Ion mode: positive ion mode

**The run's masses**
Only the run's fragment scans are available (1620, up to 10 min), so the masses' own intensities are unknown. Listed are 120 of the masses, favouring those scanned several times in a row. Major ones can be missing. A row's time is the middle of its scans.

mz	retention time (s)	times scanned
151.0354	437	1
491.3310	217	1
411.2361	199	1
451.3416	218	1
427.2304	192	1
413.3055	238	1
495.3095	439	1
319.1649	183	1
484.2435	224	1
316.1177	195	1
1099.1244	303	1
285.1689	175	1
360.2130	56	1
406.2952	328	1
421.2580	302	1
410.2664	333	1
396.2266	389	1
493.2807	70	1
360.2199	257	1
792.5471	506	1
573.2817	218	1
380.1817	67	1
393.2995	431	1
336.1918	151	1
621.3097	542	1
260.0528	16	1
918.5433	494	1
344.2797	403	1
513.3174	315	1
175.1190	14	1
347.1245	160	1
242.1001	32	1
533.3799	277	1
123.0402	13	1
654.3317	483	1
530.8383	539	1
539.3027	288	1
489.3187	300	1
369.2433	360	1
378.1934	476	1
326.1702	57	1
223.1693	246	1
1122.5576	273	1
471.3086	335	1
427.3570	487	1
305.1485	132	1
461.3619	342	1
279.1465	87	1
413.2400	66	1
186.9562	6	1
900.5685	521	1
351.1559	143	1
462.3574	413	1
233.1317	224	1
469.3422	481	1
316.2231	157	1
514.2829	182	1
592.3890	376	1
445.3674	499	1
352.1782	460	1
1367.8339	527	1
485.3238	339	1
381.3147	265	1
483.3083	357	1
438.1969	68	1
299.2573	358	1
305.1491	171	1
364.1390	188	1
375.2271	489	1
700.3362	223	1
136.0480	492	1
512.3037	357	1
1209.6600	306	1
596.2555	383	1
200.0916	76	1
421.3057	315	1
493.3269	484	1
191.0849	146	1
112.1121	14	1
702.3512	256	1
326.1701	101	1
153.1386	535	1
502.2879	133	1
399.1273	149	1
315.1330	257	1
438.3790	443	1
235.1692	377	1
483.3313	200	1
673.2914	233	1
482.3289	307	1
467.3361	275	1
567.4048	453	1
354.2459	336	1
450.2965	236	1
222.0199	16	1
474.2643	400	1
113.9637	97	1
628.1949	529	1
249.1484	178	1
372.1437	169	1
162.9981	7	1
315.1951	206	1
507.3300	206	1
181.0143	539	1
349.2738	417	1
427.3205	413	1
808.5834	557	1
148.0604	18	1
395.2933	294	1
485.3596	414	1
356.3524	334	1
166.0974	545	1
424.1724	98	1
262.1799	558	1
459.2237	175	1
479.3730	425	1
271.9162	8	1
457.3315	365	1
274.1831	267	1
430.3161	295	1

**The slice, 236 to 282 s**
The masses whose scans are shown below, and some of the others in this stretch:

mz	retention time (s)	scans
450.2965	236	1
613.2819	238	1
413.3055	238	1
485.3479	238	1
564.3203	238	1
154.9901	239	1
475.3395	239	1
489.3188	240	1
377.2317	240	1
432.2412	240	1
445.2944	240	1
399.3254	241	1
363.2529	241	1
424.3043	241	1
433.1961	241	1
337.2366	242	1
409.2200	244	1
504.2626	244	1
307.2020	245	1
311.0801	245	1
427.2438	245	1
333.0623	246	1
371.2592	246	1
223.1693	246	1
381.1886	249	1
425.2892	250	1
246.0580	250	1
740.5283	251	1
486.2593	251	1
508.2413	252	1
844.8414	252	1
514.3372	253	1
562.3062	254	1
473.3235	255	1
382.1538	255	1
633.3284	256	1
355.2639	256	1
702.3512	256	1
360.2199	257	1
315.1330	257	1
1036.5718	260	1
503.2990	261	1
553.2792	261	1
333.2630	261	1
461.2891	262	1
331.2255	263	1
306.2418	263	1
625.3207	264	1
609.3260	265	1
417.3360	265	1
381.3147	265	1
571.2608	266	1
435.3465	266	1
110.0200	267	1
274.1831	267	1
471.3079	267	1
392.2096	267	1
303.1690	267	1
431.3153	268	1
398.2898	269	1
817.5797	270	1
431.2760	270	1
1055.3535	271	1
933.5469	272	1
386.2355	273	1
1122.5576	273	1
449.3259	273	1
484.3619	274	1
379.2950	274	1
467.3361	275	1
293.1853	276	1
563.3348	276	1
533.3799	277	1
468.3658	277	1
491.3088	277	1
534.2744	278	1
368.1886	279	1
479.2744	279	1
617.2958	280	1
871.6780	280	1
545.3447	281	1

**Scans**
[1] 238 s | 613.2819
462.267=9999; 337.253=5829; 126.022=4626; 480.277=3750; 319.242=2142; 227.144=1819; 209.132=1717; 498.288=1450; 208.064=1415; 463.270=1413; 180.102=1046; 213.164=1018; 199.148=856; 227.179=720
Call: Composition C26H49N2O10S2+; not identified further. Estimated probability 0.99. Class: Steroids and steroid derivatives.
Peak formulas, by exact mass:
126.022: C2H8NO3S+
180.102: C10H14NO2+
199.148: C15H19+
208.064: C7H14NO4S+
213.164: C16H21+
227.144: C16H19O+
227.179: C17H23+

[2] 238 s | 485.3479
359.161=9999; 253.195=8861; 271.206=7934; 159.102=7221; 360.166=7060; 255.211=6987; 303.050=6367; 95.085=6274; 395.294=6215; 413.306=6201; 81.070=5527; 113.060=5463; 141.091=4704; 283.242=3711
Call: Ion formula probably C27H49O7+. Another ion of the same compound would help confirm this. Estimated probability 0.75.
Peak formulas, by exact mass:
81.070: C6H9+
95.085: C7H11+
113.060: C6H9O2+
141.091: C8H13O2+
159.102: C8H15O3+
253.195: C19H25+
255.211: C19H27+
395.294: C27H39O2+
413.306: C27H41O3+

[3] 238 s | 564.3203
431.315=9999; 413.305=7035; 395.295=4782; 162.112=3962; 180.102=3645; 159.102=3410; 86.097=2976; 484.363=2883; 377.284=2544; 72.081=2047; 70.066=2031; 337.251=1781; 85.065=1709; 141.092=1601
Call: Ion formula probably C27H50NO9S+.

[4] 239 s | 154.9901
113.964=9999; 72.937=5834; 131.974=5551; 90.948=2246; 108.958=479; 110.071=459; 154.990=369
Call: Reads as inorganic or metal-containing ion. Estimated probability 0.80.

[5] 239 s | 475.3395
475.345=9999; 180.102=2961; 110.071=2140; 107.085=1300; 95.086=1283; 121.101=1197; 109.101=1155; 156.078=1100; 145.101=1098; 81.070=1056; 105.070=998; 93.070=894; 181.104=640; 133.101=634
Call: By mass alone: 145.101 C11H13+, 133.101 C10H13+, 121.101 C9H13+, 110.071 C5H8N3+, 109.101 C8H13+, 107.085 C8H11+, 105.070 C8H9+, 95.086 C7H11+, 93.070 C7H9+, 81.070 C6H9+. Often a marker: 110.071 (histidine immonium); isomers are possible.

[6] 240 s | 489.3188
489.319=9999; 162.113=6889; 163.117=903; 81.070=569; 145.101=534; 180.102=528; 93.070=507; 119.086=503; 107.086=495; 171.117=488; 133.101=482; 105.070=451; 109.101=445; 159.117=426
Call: C27H46NaO6+; most likely C27H46O6 as [M+Na]+. No structure assigned.

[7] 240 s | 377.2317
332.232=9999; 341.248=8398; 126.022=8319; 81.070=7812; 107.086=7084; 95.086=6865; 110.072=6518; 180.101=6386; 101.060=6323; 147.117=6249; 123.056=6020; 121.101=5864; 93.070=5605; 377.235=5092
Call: Composition C22H33O5+; not identified further. Estimated probability 0.96.
Peak formulas, by exact mass:
81.070: C6H9+
93.070: C7H9+
95.086: C7H11+
101.060: C5H9O2+
107.086: C8H11+
121.101: C9H13+
147.117: C11H15+
377.235: C22H33O5+ (precursor)

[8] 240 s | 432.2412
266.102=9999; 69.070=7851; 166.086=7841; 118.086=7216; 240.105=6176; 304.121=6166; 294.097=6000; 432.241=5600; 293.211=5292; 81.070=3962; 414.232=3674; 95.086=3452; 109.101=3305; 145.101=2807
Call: Ion formula probably C21H38NO6S+. A better scan would help confirm this. Estimated probability 0.72.
Peak formulas, by exact mass:
69.070: C5H9+
81.070: C6H9+
95.086: C7H11+
109.101: C8H13+
118.086: C5H12NO2+
145.101: C11H13+
166.086: C9H12NO2+
240.105: C12H18NO2S+
293.211: C18H29O3+
304.121: C13H22NO5S+
414.232: C21H36NO5S+ (loss of H2O)
432.241: C21H38NO6S+ (precursor)

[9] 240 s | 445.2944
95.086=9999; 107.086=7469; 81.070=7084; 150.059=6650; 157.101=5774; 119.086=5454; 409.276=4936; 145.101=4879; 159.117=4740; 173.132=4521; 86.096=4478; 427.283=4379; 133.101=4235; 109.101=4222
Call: Mass differences fit H2O to 427.283. By mass alone: 173.132 C13H17+, 159.117 C12H15+, 157.101 C12H13+, 145.101 C11H13+, 133.101 C10H13+, 119.086 C9H11+, 109.101 C8H13+, 107.086 C8H11+, 95.086 C7H11+, 86.096 C5H12N+, 81.070 C6H9+. Often a marker: 86.096 (leucine or isoleucine immonium); isomers are possible.

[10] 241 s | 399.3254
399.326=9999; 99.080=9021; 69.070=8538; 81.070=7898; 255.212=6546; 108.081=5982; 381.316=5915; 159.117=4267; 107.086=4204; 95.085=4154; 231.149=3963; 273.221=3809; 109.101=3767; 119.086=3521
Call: Mass differences fit H2O to 381.316. By mass alone: 159.117 C12H15+, 119.086 C9H11+, 109.101 C8H13+, 108.081 C7H10N+, 107.086 C8H11+, 99.080 C6H11O+, 95.085 C7H11+, 81.070 C6H9+, 69.070 C5H9+.

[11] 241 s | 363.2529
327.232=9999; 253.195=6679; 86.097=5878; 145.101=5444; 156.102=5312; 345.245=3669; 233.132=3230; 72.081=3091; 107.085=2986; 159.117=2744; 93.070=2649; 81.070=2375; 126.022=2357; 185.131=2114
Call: Mass differences fit 2 H2O to 327.232. By mass alone: 159.117 C12H15+, 156.102 C8H14NO2+, 145.101 C11H13+, 107.085 C8H11+, 93.070 C7H9+, 86.097 C5H12N+, 81.070 C6H9+, 72.081 C4H10N+. Often a marker: 86.097 (leucine or isoleucine immonium); isomers are possible.

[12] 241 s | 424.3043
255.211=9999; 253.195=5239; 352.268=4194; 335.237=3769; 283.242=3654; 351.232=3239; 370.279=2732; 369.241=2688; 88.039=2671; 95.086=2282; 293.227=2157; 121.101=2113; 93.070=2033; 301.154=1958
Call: Ion formula probably C24H42NO5+. Estimated probability 0.89.
Peak formulas, by exact mass:
88.039: C3H6NO2+
93.070: C7H9+
95.086: C7H11+
121.101: C9H13+
283.242: C21H31+
293.227: C22H29+
335.237: C24H31O+

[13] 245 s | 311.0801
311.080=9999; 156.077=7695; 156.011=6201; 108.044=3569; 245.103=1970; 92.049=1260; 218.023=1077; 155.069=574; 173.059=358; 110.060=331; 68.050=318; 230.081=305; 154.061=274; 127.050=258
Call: Neutral formula C12H14N4O4S ([M+H]+); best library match Sulfadimethoxine, SMILES COc1cc(NS(=O)(=O)c2ccc(N)cc2)nc(OC)n1. The isomer Sulfadoxine (COc1ncnc(NS(=O)(=O)c2ccc(N)cc2)c1OC) fits about as well. Compound class: Benzene and substituted derivatives.
Peak formulas, by exact mass:
92.049: C6H6N+
108.044: C6H6NO+
110.060: C6H8NO+
127.050: C5H7N2O2+
154.061: C6H8N3O2+
156.011: C6H6NO2S+
156.077: C6H10N3O2+
218.023: C6H8N3O4S+ (loss of C6H7N)
245.103: C12H13N4O2+ (loss of H2O2S)
311.080: C12H15N4O4S+ (precursor)

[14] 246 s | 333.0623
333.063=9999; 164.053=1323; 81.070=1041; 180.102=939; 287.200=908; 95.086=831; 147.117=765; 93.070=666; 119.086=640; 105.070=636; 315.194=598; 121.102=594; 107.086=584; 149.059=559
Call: Elutes with scan 13, and together they fit one molecule, C12H14N4O4S, as [M+H]+ there and [M+Na]+ here. [M+Na]+ of C12H14N4O4S; best candidate, uncertain: Sulfadimethoxine, COc1cc(NS(=O)(=O)c2ccc(N)cc2)nc(OC)n1. Estimated probability 0.50. Class: Benzene and substituted derivatives. Another ion of the same compound would help confirm this.
Peak formulas, by exact mass:
81.070: C6H9+
93.070: C7H9+
95.086: C7H11+
105.070: C8H9+
107.086: C8H11+
119.086: C9H11+
121.102: C9H13+
149.059: C9H9O2+
164.053: C9H10NS+
180.102: C10H14NO2+
333.063: C12H14N4NaO4S+ (precursor)

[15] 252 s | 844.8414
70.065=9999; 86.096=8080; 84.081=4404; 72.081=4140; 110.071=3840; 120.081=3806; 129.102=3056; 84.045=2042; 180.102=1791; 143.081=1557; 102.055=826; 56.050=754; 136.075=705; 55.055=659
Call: By mass alone: 143.081 C6H11N2O2+, 129.102 C6H13N2O+, 120.081 C8H10N+, 110.071 C5H8N3+, 102.055 C4H8NO2+, 86.096 C5H12N+, 84.081 C5H10N+, 84.045 C4H6NO+, 72.081 C4H10N+, 70.065 C4H8N+, 56.050 C3H6N+, 55.055 C4H7+. Often a marker: 120.081 (phenylalanine immonium), 110.071 (histidine immonium), 86.096 (leucine or isoleucine immonium); isomers are possible.

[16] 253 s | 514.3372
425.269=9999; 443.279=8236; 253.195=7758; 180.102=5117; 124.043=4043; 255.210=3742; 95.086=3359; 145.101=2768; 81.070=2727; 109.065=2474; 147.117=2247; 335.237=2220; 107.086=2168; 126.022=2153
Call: Ion formula probably C27H48NO8+. Estimated probability 0.80.
Peak formulas, by exact mass:
81.070: C6H9+
95.086: C7H11+
107.086: C8H11+
109.065: C7H9O+
145.101: C11H13+
147.117: C11H15+
180.102: C10H14NO2+
253.195: C19H25+
255.210: C19H27+
335.237: C24H31O+
425.269: C27H37O4+
443.279: C27H39O5+

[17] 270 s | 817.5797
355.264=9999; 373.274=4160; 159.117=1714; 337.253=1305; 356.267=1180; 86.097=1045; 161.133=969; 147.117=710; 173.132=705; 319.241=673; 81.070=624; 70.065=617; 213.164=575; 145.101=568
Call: Putatively Muricholic acid (C24H40O5, [2M+H]+): CC(CCC(=O)O)C1CCC2C3C(O)C(O)C4CC(O)CCC4(C)C3CCC12C The isomer cholic acid (CC(CCC(=O)O)C1CCC2C3C(O)CC4CC(O)CCC4(C)C3CC(O)C12C) fits about as well.
Peak formulas, by exact mass:
81.070: C6H9+
145.101: C11H13+
147.117: C11H15+
159.117: C12H15+
161.133: C12H17+
173.132: C13H17+
213.164: C16H21+
319.241: C24H31+
337.253: C24H33O+
355.264: C24H35O2+
373.274: C24H37O3+

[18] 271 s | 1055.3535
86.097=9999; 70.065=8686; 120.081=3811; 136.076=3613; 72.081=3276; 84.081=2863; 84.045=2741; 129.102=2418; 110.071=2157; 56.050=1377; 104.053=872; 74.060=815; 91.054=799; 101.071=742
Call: By mass alone: 136.076 C8H10NO+, 129.102 C6H13N2O+, 120.081 C8H10N+, 110.071 C5H8N3+, 101.071 C4H9N2O+, 91.054 C7H7+, 86.097 C5H12N+, 84.081 C5H10N+, 84.045 C4H6NO+, 74.060 C3H8NO+, 72.081 C4H10N+, 70.065 C4H8N+, 56.050 C3H6N+. Often a marker: 136.076 (tyrosine immonium), 120.081 (phenylalanine immonium), 110.071 (histidine immonium); isomers are possible.

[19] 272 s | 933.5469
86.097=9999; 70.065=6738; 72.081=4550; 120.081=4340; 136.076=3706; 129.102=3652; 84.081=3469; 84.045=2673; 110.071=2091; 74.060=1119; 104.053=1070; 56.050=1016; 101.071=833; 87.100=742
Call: By mass alone: 136.076 C8H10NO+, 129.102 C6H13N2O+, 120.081 C8H10N+, 110.071 C5H8N3+, 101.071 C4H9N2O+, 86.097 C5H12N+, 84.081 C5H10N+, 84.045 C4H6NO+, 74.060 C3H8NO+, 72.081 C4H10N+, 70.065 C4H8N+, 56.050 C3H6N+. Often a marker: 136.076 (tyrosine immonium), 120.081 (phenylalanine immonium), 110.071 (histidine immonium); isomers are possible.

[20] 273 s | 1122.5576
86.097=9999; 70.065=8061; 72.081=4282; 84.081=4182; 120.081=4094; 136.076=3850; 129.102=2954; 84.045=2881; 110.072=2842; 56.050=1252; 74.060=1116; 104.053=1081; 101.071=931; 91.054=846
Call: By mass alone: 136.076 C8H10NO+, 129.102 C6H13N2O+, 120.081 C8H10N+, 101.071 C4H9N2O+, 91.054 C7H7+, 86.097 C5H12N+, 84.081 C5H10N+, 84.045 C4H6NO+, 74.060 C3H8NO+, 72.081 C4H10N+, 70.065 C4H8N+, 56.050 C3H6N+. Often a marker: 136.076 (tyrosine immonium), 120.081 (phenylalanine immonium), 86.097 (leucine or isoleucine immonium); isomers are possible.

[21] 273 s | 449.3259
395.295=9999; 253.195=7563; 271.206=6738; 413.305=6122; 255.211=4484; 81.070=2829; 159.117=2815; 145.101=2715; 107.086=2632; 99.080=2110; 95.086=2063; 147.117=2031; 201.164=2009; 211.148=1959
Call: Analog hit: a known compound | CC(CCC(O)CCO)C1CCC2C3C(O)CC4CC(O)CCC4(C)C3CC(O)C12C | [M+H-H2O]+ | delta +27.9949 | +CO. Ion formula C27H45O5+. The formula is firmer than the structure.
Peak formulas, by exact mass:
95.086: C7H11+
107.086: C8H11+
145.101: C11H13+
147.117: C11H15+
159.117: C12H15+
201.164: C15H21+
211.148: C16H19+
255.211: C19H27+
271.206: C19H27O+
395.295: C27H39O2+ (loss of 3 H2O)
413.305: C27H41O3+ (loss of 2 H2O)

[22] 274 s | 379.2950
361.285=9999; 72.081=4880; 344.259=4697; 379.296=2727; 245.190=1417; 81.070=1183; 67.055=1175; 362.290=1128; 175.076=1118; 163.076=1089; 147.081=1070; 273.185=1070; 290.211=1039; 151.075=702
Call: Composition C22H39N2O3+; not identified further. Estimated probability 1.00.
Peak formulas, by exact mass:
67.055: C5H7+
72.081: C4H10N+
81.070: C6H9+
147.081: C10H11O+
151.075: C9H11O2+
163.076: C10H11O2+
175.076: C11H11O2+
245.190: C17H25O+
290.211: C18H28NO2+ (loss of C4H11NO)
344.259: C22H34NO2+ (loss of H2O + NH3)
361.285: C22H37N2O2+ (loss of H2O)
379.296: C22H39N2O3+ (precursor)

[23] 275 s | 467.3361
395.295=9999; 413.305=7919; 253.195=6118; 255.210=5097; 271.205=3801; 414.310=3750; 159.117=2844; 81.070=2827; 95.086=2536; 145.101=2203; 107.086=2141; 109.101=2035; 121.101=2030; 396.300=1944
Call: C27H47O6+; most likely C27H46O6 as [M+H]+. No structure assigned. Estimated probability 0.98. Class: Steroids and steroid derivatives.
Candidates for C27H46O6 [M+H]+, with the chance of each:
0.23 CC(CCC(O)C(C)C1C(O)CC2C3C(O)CC4CC(O)CCC4(C)C3CCC21C)C(=O)O
0.13 CC(CCC(O)C(C)C1CCC2C3C(O)CC4CC(O)CCC4(C)C3CC(O)C12C)C(=O)O
0.05 CC(CCC(O)C(C)C1CC(O)C2C3C(O)CC4CC(O)CCC4(C)C3CCC12C)C(=O)O
0.59 none of these
Peak formulas, by exact mass:
81.070: C6H9+
95.086: C7H11+
107.086: C8H11+
109.101: C8H13+
121.101: C9H13+
145.101: C11H13+
159.117: C12H15+
253.195: C19H25+
255.210: C19H27+
395.295: C27H39O2+
413.305: C27H41O3+ (loss of 3 H2O)

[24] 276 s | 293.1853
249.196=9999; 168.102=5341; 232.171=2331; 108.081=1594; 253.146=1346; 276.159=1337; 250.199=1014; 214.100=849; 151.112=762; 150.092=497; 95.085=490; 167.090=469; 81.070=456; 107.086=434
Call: Ion formula probably C16H25N2O3+. Estimated probability 0.62.
Peak formulas, by exact mass:
81.070: C6H9+
95.085: C7H11+
107.086: C8H11+
108.081: C7H10N+
150.092: C9H12NO+
151.112: C10H15O+
168.102: C9H14NO2+
232.171: C15H22NO+ (loss of CH3NO2)
249.196: C15H25N2O+ (loss of CO2)
276.159: C16H22NO3+ (loss of NH3)

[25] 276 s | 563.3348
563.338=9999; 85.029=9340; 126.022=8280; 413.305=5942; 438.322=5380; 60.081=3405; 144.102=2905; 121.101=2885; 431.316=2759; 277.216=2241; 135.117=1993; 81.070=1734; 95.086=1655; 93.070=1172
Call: C27H51N2O8S+; most likely C27H50N2O8S as [M+H]+. No structure assigned. Estimated probability 0.94.
Candidates for C27H50N2O8S [M+H]+, with the chance of each:
0.19 C[N+](C)(C)CC(CC(=O)[O-])OC(=O)CCCCCCCC=CCCCCCCCC(=O)NCCS(=O)(=O)O (in silico)
0.81 none of these
Peak formulas, by exact mass:
60.081: C3H10N+
81.070: C6H9+
85.029: C4H5O2+
93.070: C7H9+
95.086: C7H11+
121.101: C9H13+
126.022: C2H8NO3S+
135.117: C10H15+
144.102: C7H14NO2+
277.216: C18H29O2+
438.322: C25H44NO5+
563.338: C27H51N2O8S+ (precursor)

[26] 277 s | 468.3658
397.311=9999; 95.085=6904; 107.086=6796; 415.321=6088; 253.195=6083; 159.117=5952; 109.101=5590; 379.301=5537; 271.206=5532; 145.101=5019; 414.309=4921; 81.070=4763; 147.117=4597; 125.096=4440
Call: Composition C27H50NO5+; not identified further. Estimated probability 1.00.
Peak formulas, by exact mass:
81.070: C6H9+
95.085: C7H11+
107.086: C8H11+
109.101: C8H13+
125.096: C8H13O+
145.101: C11H13+
147.117: C11H15+
159.117: C12H15+
253.195: C19H25+
379.301: C27H39O+
397.311: C27H41O2+
415.321: C27H43O3+ (loss of 2 H2O + NH3)

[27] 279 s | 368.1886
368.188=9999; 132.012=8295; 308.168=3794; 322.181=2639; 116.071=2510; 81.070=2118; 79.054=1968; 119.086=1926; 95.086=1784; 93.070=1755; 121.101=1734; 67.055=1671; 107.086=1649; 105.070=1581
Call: C19H30NO4S+; most likely C19H29NO4S as [M+H]+. No structure assigned. Estimated probability 0.90.
Peak formulas, by exact mass:
67.055: C5H7+
79.054: C6H7+
81.070: C6H9+
93.070: C7H9+
95.086: C7H11+
105.070: C8H9+
107.086: C8H11+
116.071: C5H10NO2+
119.086: C9H11+
121.101: C9H13+
132.012: C4H6NO2S+
308.168: C17H26NO2S+ (loss of C2H4O2)
368.188: C19H30NO4S+ (precursor)

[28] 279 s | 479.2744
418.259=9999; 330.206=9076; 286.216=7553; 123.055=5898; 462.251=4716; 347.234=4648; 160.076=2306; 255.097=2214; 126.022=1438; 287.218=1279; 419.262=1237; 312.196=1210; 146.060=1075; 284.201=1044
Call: Composition C25H39N2O7+; not identified further. Estimated probability 0.92.
Peak formulas, by exact mass:
123.055: C6H7N2O+
146.060: C9H8NO+
160.076: C10H10NO+
255.097: C11H15N2O5+
284.201: C19H26NO+
286.216: C19H28NO+
312.196: C20H26NO2+
330.206: C20H28NO3+
347.234: C20H31N2O3+
418.259: C24H36NO5+ (loss of CH3NO2)
462.251: C25H36NO7+ (loss of NH3)

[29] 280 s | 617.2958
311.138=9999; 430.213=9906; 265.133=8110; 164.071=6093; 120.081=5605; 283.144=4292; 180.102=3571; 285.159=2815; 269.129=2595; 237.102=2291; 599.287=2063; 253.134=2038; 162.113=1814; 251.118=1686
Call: C34H41N4O7+; most likely C34H40N4O7 as [M+H]+. No structure assigned. Estimated probability 0.95.
Candidates for C34H40N4O7 [M+H]+, with the chance of each:
0.11 C=CC1=C(C)C(Cc2[nH]c(C3c4[nH]c(Cc5[nH]c(C=O)c(C)c5CC)c(C)c4C(O)C3C(=O)O)c(CCC(=O)O)c2C)NC1=O (in silico)
0.89 none of these
Peak formulas, by exact mass:
120.081: C8H10N+
162.113: C7H16NO3+
164.071: C9H10NO2+
180.102: C10H14NO2+
237.102: C15H13N2O+
251.118: C16H15N2O+
253.134: C16H17N2O+
265.133: C17H17N2O+
269.129: C16H17N2O2+
283.144: C17H19N2O2+
285.159: C17H21N2O2+
311.138: C18H19N2O3+
430.213: C26H28N3O3+
599.287: C34H39N4O6+ (loss of H2O)

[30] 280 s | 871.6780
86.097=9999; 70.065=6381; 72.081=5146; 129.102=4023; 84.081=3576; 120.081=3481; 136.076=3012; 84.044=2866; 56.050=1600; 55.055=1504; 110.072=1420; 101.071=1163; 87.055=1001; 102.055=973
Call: By mass alone: 136.076 C8H10NO+, 129.102 C6H13N2O+, 120.081 C8H10N+, 102.055 C4H8NO2+, 101.071 C4H9N2O+, 87.055 C3H7N2O+, 86.097 C5H12N+, 84.081 C5H10N+, 84.044 C4H6NO+, 72.081 C4H10N+, 70.065 C4H8N+, 56.050 C3H6N+, 55.055 C4H7+. Often a marker: 136.076 (tyrosine immonium), 120.081 (phenylalanine immonium), 86.097 (leucine or isoleucine immonium); isomers are possible.

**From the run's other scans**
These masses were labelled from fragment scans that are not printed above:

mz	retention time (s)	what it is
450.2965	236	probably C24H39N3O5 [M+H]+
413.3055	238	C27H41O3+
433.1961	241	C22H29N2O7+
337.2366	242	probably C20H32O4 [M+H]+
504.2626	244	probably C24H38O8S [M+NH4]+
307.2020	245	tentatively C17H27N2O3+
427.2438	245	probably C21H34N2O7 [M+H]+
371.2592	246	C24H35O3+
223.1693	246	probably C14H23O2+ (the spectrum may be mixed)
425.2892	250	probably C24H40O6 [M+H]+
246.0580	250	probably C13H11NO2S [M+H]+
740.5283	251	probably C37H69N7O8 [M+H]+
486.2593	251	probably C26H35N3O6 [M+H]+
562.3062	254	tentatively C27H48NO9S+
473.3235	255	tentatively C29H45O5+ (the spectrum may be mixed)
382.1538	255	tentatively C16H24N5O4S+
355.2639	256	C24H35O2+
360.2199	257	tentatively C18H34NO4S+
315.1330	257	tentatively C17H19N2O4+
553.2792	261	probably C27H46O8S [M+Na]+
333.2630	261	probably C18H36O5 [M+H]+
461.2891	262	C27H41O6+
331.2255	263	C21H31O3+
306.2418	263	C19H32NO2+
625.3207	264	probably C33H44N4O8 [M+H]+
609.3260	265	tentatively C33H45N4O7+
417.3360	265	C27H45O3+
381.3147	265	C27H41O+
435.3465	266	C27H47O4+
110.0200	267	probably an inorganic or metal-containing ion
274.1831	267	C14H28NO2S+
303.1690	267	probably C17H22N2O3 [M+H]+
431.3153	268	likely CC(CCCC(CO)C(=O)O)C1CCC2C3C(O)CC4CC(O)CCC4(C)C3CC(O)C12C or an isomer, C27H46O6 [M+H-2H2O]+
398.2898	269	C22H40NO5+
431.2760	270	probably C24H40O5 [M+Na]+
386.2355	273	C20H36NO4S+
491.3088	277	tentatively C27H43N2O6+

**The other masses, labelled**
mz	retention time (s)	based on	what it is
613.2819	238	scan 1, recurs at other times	C26H49N2O10S2+ (perhaps background, or a peak's tail)
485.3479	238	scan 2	tentatively C27H49O7+
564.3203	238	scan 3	tentatively C27H50NO9S+
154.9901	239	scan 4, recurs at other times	probably an inorganic or metal-containing ion (perhaps background, or a peak's tail)
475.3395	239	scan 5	unknown
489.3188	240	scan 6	probably C27H46O6 [M+Na]+
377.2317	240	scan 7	C22H33O5+
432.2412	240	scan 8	tentatively C21H38NO6S+
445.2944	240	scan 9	unknown
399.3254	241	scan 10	unknown
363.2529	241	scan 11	unknown
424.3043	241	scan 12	tentatively C24H42NO5+
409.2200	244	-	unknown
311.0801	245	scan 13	putatively Sulfadimethoxine or an isomer, C12H14N4O4S [M+H]+, often an added standard
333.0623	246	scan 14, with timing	probably [M+Na]+ of the molecule that gives 311.0801 (putatively Sulfadimethoxine or an isomer), often an added standard
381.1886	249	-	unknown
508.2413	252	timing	probably [M+Na]+ of the molecule that gives 486.2593 (C26H35N3O6)
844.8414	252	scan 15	unknown
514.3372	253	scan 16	tentatively C27H48NO8+
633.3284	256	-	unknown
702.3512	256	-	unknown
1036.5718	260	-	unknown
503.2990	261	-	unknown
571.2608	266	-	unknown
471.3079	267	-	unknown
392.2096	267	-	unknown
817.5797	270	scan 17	putatively Muricholic acid or an isomer, C24H40O5 [2M+H]+
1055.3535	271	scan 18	unknown
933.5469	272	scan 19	unknown
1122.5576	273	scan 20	unknown
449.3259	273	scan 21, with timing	probably [M+H-H2O]+ of the molecule that gives 467.3361 (C27H46O6)
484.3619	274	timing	probably [M+NH4]+ of the molecule that gives 467.3361 (C27H46O6)
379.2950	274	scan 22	C22H39N2O3+
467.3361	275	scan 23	probably C27H46O6 [M+H]+
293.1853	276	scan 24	tentatively C16H25N2O3+
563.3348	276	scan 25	probably C27H50N2O8S [M+H]+
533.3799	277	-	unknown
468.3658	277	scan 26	C27H50NO5+
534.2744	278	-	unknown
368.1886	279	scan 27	probably C19H29NO4S [M+H]+
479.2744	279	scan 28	C25H39N2O7+
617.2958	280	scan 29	probably C34H40N4O7 [M+H]+
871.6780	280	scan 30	unknown
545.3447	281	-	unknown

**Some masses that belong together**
- At 245 s, 2 masses probably come from one molecule, putatively Sulfadimethoxine or an isomer (C12H14N4O4S), often an added standard: 311.0801 [M+H]+ and 333.0623 [M+Na]+.
- At 251 s, 2 masses probably come from one molecule, C26H35N3O6: 486.2593 [M+H]+ and 508.2413 [M+Na]+.
- At 275 s, 3 masses probably come from one molecule, C27H46O6: 467.3361 [M+H]+, 484.3619 [M+NH4]+ and 449.3259 [M+H-H2O]+.